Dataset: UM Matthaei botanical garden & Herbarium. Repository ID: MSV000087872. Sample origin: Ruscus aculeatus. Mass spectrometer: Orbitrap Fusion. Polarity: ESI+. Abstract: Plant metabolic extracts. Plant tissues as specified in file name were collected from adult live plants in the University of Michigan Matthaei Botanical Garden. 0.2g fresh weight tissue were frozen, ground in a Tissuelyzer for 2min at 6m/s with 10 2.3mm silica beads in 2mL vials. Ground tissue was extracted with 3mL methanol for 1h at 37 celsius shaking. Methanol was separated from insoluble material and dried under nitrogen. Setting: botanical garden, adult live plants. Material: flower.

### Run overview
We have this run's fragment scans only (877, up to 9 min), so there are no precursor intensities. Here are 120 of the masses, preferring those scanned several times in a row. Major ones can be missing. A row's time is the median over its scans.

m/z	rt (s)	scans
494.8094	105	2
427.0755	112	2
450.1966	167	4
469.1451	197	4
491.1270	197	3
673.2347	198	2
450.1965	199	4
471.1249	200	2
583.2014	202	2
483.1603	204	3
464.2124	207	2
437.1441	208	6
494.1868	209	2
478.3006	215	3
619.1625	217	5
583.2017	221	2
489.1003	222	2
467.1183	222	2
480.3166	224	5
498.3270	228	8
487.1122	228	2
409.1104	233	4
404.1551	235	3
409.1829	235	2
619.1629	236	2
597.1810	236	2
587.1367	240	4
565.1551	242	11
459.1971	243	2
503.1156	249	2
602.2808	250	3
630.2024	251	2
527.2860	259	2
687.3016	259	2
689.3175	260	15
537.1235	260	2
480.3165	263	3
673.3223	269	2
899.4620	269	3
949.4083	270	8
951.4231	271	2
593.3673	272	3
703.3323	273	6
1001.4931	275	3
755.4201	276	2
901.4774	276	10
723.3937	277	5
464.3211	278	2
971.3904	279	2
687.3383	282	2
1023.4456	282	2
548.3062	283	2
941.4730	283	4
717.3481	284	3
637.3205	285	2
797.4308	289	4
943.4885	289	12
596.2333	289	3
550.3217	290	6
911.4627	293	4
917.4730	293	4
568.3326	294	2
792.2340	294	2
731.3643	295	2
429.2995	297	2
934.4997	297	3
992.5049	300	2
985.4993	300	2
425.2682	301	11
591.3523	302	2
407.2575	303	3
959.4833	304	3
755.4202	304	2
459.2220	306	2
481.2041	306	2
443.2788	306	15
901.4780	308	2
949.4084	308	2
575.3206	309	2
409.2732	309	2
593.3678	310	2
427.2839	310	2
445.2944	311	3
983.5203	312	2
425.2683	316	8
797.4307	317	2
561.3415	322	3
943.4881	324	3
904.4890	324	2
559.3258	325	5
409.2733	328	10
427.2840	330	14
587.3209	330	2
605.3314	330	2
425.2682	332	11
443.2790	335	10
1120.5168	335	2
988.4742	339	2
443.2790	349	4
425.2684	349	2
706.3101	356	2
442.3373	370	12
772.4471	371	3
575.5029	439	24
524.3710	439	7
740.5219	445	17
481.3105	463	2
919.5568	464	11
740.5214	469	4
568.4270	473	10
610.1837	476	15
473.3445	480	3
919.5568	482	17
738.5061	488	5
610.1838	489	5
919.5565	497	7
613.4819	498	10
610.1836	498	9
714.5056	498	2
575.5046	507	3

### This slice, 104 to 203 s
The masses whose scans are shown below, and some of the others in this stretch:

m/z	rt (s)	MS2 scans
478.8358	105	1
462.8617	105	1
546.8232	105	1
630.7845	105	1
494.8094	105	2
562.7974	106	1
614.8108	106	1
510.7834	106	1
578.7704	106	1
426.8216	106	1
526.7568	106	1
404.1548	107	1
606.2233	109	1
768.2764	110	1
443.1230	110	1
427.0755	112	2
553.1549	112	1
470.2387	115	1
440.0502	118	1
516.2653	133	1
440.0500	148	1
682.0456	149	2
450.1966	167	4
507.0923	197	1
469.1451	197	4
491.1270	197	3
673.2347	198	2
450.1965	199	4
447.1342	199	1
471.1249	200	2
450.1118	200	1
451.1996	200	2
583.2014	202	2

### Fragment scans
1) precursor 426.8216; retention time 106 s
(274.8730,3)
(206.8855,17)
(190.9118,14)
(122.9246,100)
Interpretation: Reads as inorganic or metal-containing ion.

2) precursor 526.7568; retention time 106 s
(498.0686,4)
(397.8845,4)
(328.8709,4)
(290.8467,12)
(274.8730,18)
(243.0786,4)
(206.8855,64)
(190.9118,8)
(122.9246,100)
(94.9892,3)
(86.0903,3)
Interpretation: Reads as inorganic or metal-containing ion.

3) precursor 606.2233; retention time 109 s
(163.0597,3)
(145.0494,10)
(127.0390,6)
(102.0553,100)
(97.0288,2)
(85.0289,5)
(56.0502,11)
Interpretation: The ion is C22H40NO18+.
Peak formulas, by exact mass: 56.0502 C3H6N+; 85.0289 C4H5O2+; 102.0553 C4H8NO2+; 127.0390 C6H7O3+; 145.0494 C6H9O4+

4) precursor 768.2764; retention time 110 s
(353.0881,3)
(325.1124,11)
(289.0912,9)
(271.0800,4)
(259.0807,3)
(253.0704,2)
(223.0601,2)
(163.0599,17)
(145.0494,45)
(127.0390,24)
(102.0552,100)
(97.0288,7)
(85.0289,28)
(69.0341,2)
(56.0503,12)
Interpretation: Best ion formula, uncertain: C28H50NO23+.
Peak formulas, by exact mass: 56.0503 C3H6N+; 85.0289 C4H5O2+; 97.0288 C5H5O2+; 102.0552 C4H8NO2+; 127.0390 C6H7O3+; 145.0494 C6H9O4+; 163.0599 C6H11O5+; 289.0912 C12H17O8+; 325.1124 C12H21O10+

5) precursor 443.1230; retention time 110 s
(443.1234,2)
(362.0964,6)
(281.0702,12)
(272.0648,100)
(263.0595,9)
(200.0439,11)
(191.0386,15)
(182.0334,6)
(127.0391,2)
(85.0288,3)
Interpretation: Best ion formula, uncertain: C17H23N4O8S+. This ion alone may not settle the call.
Peak formulas, by exact mass: 191.0386 C8H7N4S+; 263.0595 C11H11N4O2S+; 272.0648 C10H12N2O7+•; 281.0702 C11H13N4O3S+; 443.1234 C17H23N4O8S+ precursor

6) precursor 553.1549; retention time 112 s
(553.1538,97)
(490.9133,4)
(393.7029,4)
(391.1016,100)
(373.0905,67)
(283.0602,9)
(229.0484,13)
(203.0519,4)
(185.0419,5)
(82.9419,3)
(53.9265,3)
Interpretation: Best ion formula, uncertain: C25H29O14+.
Peak formulas, by exact mass: 283.0602 C16H11O5+; 391.1016 C19H19O9+; 553.1538 C25H29O14+ precursor

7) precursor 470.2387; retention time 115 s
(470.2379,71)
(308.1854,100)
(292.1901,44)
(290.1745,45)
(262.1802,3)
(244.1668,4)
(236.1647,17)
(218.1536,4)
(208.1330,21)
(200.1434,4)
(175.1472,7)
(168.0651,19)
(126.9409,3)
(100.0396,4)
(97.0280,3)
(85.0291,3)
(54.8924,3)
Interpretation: Best ion formula, uncertain: C23H36NO9+.
Peak formulas, by exact mass: 100.0396 C4H6NO2+; 168.0651 C8H10NO3+; 208.1330 C12H18NO2+; 218.1536 C14H20NO+; 236.1647 C14H22NO2+; 290.1745 C17H24NO3+; 292.1901 C17H26NO3+; 308.1854 C17H26NO4+; 470.2379 C23H36NO9+ precursor

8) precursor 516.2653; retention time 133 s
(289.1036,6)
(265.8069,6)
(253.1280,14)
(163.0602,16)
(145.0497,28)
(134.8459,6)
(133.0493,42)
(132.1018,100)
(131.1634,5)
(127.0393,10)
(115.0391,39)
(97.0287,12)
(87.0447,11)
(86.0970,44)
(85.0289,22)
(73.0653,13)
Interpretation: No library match. No formula scored well. Fragments with one fitting formula: 163.0602 C6H11O5+, 145.0497 C6H9O4+, 132.1018 C6H14NO2+, 127.0393 C6H7O3+, 115.0391 C5H7O3+, 97.0287 C5H5O2+, 85.0289 C4H5O2+, 73.0653 C4H9O+.

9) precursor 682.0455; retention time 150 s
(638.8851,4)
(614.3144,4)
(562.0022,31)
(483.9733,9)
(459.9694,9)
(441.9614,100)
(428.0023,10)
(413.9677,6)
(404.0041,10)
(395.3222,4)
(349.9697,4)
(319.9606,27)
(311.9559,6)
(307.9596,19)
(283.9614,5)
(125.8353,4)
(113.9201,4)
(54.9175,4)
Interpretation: Reads as inorganic or metal-containing ion.

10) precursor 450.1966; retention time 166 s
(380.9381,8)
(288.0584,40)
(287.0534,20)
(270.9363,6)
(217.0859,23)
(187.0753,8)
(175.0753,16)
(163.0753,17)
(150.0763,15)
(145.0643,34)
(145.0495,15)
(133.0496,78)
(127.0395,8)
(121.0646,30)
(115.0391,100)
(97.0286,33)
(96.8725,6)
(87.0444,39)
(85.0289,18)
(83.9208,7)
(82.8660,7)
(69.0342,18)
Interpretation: Likely osmanthuside H, OCC1(O)COC(OCC2OC(OCCc3ccc(O)cc3)C(O)C(O)C2O)C1O or a close isomer (C19H28O11, [M+NH4]+).
Peak formulas, by exact mass: 69.0342 C4H5O+; 85.0289 C4H5O2+; 87.0444 C4H7O2+; 97.0286 C5H5O2+; 115.0391 C5H7O3+; 121.0646 C8H9O+; 127.0395 C6H7O3+; 133.0496 C5H9O4+; 145.0495 C6H9O4+; 145.0643 C10H9O+; 150.0763 C5H12NO4+; 163.0753 C10H11O2+; 175.0753 C11H11O2+; 187.0753 C12H11O2+; 217.0859 C13H13O3+

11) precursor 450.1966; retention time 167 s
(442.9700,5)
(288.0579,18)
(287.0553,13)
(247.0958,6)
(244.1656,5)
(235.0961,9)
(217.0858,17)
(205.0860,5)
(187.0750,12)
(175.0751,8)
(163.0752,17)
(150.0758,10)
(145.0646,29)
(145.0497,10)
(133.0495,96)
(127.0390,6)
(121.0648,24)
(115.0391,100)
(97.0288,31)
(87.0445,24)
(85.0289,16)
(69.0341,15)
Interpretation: [M+NH4]+ of C19H28O11: osmanthuside H, OCC1(O)COC(OCC2OC(OCCc3ccc(O)cc3)C(O)C(O)C2O)C1O, or an isomer much like it. Class: Phenols.
Peak formulas, by exact mass: 69.0341 C4H5O+; 85.0289 C4H5O2+; 87.0445 C4H7O2+; 97.0288 C5H5O2+; 115.0391 C5H7O3+; 121.0648 C8H9O+; 127.0390 C6H7O3+; 133.0495 C5H9O4+; 145.0497 C6H9O4+; 145.0646 C10H9O+; 150.0758 C5H12NO4+; 163.0752 C10H11O2+; 175.0751 C11H11O2+; 187.0750 C12H11O2+; 205.0860 C12H13O3+; 217.0858 C13H13O3+; 235.0961 C13H15O4+; 247.0958 C14H15O4+

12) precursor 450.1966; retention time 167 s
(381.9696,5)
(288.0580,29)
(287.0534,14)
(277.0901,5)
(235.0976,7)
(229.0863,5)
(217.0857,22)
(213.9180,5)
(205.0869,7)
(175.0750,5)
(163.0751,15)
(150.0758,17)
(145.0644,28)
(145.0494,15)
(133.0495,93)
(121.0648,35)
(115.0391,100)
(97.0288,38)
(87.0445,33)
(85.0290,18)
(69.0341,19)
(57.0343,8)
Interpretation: [M+NH4]+ of C19H28O11: osmanthuside H, OCC1(O)COC(OCC2OC(OCCc3ccc(O)cc3)C(O)C(O)C2O)C1O, or an isomer much like it.
Peak formulas, by exact mass: 57.0343 C3H5O+; 69.0341 C4H5O+; 85.0290 C4H5O2+; 87.0445 C4H7O2+; 97.0288 C5H5O2+; 115.0391 C5H7O3+; 121.0648 C8H9O+; 133.0495 C5H9O4+; 145.0494 C6H9O4+; 145.0644 C10H9O+; 150.0758 C5H12NO4+; 163.0751 C10H11O2+; 175.0750 C11H11O2+; 205.0869 C12H13O3+; 217.0857 C13H13O3+; 229.0863 C14H13O3+; 235.0976 C13H15O4+

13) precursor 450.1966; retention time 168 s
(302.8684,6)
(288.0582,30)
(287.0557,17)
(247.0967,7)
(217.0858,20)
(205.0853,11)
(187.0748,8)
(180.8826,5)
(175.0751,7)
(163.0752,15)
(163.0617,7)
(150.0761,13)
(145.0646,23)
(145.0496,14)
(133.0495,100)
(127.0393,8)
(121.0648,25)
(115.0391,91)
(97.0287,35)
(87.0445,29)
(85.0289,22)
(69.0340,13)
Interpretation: [M+NH4]+ of C19H28O11: osmanthuside H, OCC1(O)COC(OCC2OC(OCCc3ccc(O)cc3)C(O)C(O)C2O)C1O, or an isomer much like it. Class: Phenols.
Peak formulas, by exact mass: 69.0340 C4H5O+; 85.0289 C4H5O2+; 87.0445 C4H7O2+; 97.0287 C5H5O2+; 115.0391 C5H7O3+; 121.0648 C8H9O+; 127.0393 C6H7O3+; 133.0495 C5H9O4+; 145.0496 C6H9O4+; 145.0646 C10H9O+; 150.0761 C5H12NO4+; 163.0752 C10H11O2+; 175.0751 C11H11O2+; 187.0748 C12H11O2+; 205.0853 C12H13O3+; 217.0858 C13H13O3+; 247.0967 C14H15O4+

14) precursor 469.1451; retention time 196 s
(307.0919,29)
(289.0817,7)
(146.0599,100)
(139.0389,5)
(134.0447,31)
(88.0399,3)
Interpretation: Best formula C20H24N2O11 as [M+H]+; not identified further.
Peak formulas, by exact mass: 134.0447 C4H8NO4+; 139.0389 C7H7O3+; 146.0599 C9H8NO+; 289.0817 C14H13N2O5+; 307.0919 C14H15N2O6+

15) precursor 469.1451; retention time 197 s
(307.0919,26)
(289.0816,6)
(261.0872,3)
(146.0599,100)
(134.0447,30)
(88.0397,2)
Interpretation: Precursor ion composition C20H25N2O11+; no structure assigned.
Peak formulas, by exact mass: 134.0447 C4H8NO4+; 146.0599 C9H8NO+; 289.0816 C14H13N2O5+; 307.0919 C14H15N2O6+

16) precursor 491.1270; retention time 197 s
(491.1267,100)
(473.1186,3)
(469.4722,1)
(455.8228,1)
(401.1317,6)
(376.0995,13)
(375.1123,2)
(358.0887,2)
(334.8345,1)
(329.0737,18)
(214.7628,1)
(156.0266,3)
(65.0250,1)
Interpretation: Comes out with scan 14, and together they fit one molecule, C20H24N2O11, as [M+H]+ there and [M+Na]+ here. Without that clue: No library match. Ranked ion formulas (unconfirmed): C20H24N2NaO11+ 0.88. If right, neutral C20H24N2O11, [M+Na]+. If C20H24N2NaO11+: assigned product ions: 473.1186 C20H22N2NaO10+, 401.1317 C18H22N2NaO7+, 376.0995 C16H19NNaO8+, 329.0737 C14H14N2NaO6+, 156.0266 C4H7NNaO4+. Neutral losses: C6H10O5 to 329.0737.

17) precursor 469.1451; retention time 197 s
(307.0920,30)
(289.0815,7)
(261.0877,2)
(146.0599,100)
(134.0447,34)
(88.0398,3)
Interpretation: Formula only (level 4): ion C20H25N2O11+; adduct uncertain.
Peak formulas, by exact mass: 134.0447 C4H8NO4+; 146.0599 C9H8NO+; 289.0815 C14H13N2O5+; 307.0920 C14H15N2O6+

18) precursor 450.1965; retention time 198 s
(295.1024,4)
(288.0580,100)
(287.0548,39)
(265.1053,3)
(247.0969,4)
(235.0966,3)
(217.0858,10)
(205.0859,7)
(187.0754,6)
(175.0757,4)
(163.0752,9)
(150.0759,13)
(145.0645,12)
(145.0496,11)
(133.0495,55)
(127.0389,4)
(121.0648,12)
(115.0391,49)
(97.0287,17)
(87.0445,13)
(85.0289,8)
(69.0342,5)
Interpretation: The ion is C19H32NO11+. Class: Phenols.
Peak formulas, by exact mass: 69.0342 C4H5O+; 85.0289 C4H5O2+; 87.0445 C4H7O2+; 97.0287 C5H5O2+; 115.0391 C5H7O3+; 121.0648 C8H9O+; 133.0495 C5H9O4+; 145.0496 C6H9O4+; 145.0645 C10H9O+; 150.0759 C5H12NO4+; 163.0752 C10H11O2+; 187.0754 C12H11O2+; 205.0859 C12H13O3+; 217.0858 C13H13O3+; 247.0969 C14H15O4+

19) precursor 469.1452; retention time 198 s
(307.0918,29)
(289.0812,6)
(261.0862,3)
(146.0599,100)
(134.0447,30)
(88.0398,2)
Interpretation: Level 4: C20H24N2O11 | [M+H]+.
Peak formulas, by exact mass: 134.0447 C4H8NO4+; 146.0599 C9H8NO+; 289.0812 C14H13N2O5+; 307.0918 C14H15N2O6+

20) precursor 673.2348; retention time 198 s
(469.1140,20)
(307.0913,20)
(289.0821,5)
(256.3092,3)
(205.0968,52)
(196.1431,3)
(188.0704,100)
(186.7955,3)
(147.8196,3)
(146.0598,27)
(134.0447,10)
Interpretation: Best ion formula, uncertain: C30H41O17+. This ion alone may not settle the call. Some main peaks are unassigned, so the spectrum may be mixed.

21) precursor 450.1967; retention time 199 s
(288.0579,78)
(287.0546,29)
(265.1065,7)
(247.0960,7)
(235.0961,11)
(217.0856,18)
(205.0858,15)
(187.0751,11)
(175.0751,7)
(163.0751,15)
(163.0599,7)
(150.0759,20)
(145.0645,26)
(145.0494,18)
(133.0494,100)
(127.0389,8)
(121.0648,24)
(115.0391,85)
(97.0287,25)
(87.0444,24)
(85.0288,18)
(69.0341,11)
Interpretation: [M+NH4]+ of C19H28O11: osmanthuside H, OCC1(O)COC(OCC2OC(OCCc3ccc(O)cc3)C(O)C(O)C2O)C1O, or an isomer much like it.
Peak formulas, by exact mass: 69.0341 C4H5O+; 85.0288 C4H5O2+; 87.0444 C4H7O2+; 97.0287 C5H5O2+; 115.0391 C5H7O3+; 121.0648 C8H9O+; 127.0389 C6H7O3+; 133.0494 C5H9O4+; 145.0494 C6H9O4+; 145.0645 C10H9O+; 150.0759 C5H12NO4+; 163.0599 C6H11O5+; 163.0751 C10H11O2+; 175.0751 C11H11O2+; 187.0751 C12H11O2+; 205.0858 C12H13O3+; 217.0856 C13H13O3+; 235.0961 C13H15O4+; 247.0960 C14H15O4+

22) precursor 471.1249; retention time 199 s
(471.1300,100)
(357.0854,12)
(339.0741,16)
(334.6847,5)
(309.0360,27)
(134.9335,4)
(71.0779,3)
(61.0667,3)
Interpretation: Elutes with scan 21, and together they fit one molecule, C19H28O11, as [M+NH4]+ there and [M+K]+ here. Going by this scan only: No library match. Ranked ion formulas (unconfirmed): C19H23N2O12+ 0.12.

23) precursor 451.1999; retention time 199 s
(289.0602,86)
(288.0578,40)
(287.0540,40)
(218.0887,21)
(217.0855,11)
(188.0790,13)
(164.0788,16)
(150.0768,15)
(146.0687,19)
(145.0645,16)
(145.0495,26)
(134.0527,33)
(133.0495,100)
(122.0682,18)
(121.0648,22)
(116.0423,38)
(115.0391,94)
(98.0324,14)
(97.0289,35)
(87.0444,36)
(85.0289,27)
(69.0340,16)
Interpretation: Tentatively osmanthuside H, OCC1(O)COC(OCC2OC(OCCc3ccc(O)cc3)C(O)C(O)C2O)C1O or a related isomer (C19H28O11, [M+NH4]+). What was isolated is the M+1 isotope of that ion.

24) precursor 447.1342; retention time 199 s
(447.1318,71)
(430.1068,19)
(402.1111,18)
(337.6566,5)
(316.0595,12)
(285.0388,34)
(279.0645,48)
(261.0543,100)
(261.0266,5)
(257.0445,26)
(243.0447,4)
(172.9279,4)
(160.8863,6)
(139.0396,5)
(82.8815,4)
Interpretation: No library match. Ranked ion formulas (unconfirmed): C20H23N4O6S+ 0.18.

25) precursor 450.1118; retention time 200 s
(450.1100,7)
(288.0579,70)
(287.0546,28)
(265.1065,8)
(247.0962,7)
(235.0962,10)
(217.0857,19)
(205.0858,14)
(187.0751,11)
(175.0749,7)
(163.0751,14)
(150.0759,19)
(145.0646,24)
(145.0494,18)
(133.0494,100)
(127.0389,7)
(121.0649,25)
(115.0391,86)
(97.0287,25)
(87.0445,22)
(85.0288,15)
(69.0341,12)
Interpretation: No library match. Ranked ion formulas (unconfirmed): C23H20N3O5S+ 0.71. If right, neutral C23H19N3O5S, [M+H]+. If C23H20N3O5S+: fragments: 247.0962 C14H15O4+, 235.0962 C13H15O4+, 217.0857 C13H13O3+, 205.0858 C12H13O3+, 187.0751 C12H11O2+, 175.0749 C11H11O2+, 163.0751 C10H11O2+, 145.0646 C10H9O+, 145.0494 C6H9O4+, 133.0494 C5H9O4+, 127.0389 C6H7O3+, 121.0649 C8H9O+, 115.0391 C5H7O3+, 97.0287 C5H5O2+, 87.0445 C4H7O2+, 85.0288 C4H5O2+, 69.0341 C4H5O+.

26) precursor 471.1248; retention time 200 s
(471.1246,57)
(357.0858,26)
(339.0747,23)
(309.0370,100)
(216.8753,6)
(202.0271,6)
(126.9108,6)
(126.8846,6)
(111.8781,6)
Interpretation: Appears at about the same time as scan 21, and the two masses fit one molecule, C19H28O11, as [M+NH4]+ there and [M+K]+ here. Tentatively osmanthuside H, OCC1(O)COC(OCC2OC(OCCc3ccc(O)cc3)C(O)C(O)C2O)C1O or a related isomer (C19H28O11, [M+K]+). This ion alone may not settle the call.
Peak formulas, by exact mass: 309.0370 C12H14KO7+; 471.1246 C19H28KO11+ precursor

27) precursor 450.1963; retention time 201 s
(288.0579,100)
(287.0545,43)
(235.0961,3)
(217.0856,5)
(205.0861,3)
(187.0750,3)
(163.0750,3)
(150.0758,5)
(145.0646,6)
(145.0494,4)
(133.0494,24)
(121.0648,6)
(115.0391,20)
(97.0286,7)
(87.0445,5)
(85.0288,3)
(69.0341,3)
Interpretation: The ion is C19H32NO11+.

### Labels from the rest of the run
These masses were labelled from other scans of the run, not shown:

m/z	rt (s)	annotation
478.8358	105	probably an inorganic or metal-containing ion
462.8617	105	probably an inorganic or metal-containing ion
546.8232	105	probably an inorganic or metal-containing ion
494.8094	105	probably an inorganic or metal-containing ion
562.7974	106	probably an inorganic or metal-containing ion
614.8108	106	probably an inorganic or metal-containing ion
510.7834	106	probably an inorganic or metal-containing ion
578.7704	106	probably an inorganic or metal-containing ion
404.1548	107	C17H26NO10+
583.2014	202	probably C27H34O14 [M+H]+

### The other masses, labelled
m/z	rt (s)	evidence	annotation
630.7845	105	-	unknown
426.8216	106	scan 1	probably an inorganic or metal-containing ion
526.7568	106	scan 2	probably an inorganic or metal-containing ion
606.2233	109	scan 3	C22H40NO18+
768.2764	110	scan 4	tentatively C28H50NO23+
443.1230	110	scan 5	tentatively C17H23N4O8S+
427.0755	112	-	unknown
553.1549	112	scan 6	tentatively C25H29O14+
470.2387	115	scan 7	tentatively C23H36NO9+
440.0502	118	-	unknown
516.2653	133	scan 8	unknown
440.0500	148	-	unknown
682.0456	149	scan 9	probably an inorganic or metal-containing ion
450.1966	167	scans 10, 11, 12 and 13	likely osmanthuside H or an isomer, C19H28O11 [M+NH4]+
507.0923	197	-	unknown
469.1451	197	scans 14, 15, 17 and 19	probably C20H24N2O11 [M+H]+
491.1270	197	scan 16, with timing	probably [M+Na]+ of the molecule that gives 469.1451 (C20H24N2O11)
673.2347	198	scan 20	tentatively C30H41O17+ (the spectrum may be mixed)
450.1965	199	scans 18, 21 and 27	osmanthuside H or an isomer, C19H28O11 [M+NH4]+
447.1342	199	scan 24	unknown
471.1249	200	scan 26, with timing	probably [M+K]+ of the molecule that gives 450.1965 (osmanthuside H or an isomer)
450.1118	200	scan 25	unknown
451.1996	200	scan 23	perhaps an isotope peak of C19H32NO11+

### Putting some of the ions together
- At 197 s, 2 masses probably come from one molecule, C20H24N2O11: 469.1451 [M+H]+ and 491.1270 [M+Na]+.
- At 199 s, 2 masses probably come from one molecule, osmanthuside H or an isomer (C19H28O11): 450.1965 [M+NH4]+ and 471.1249 [M+K]+.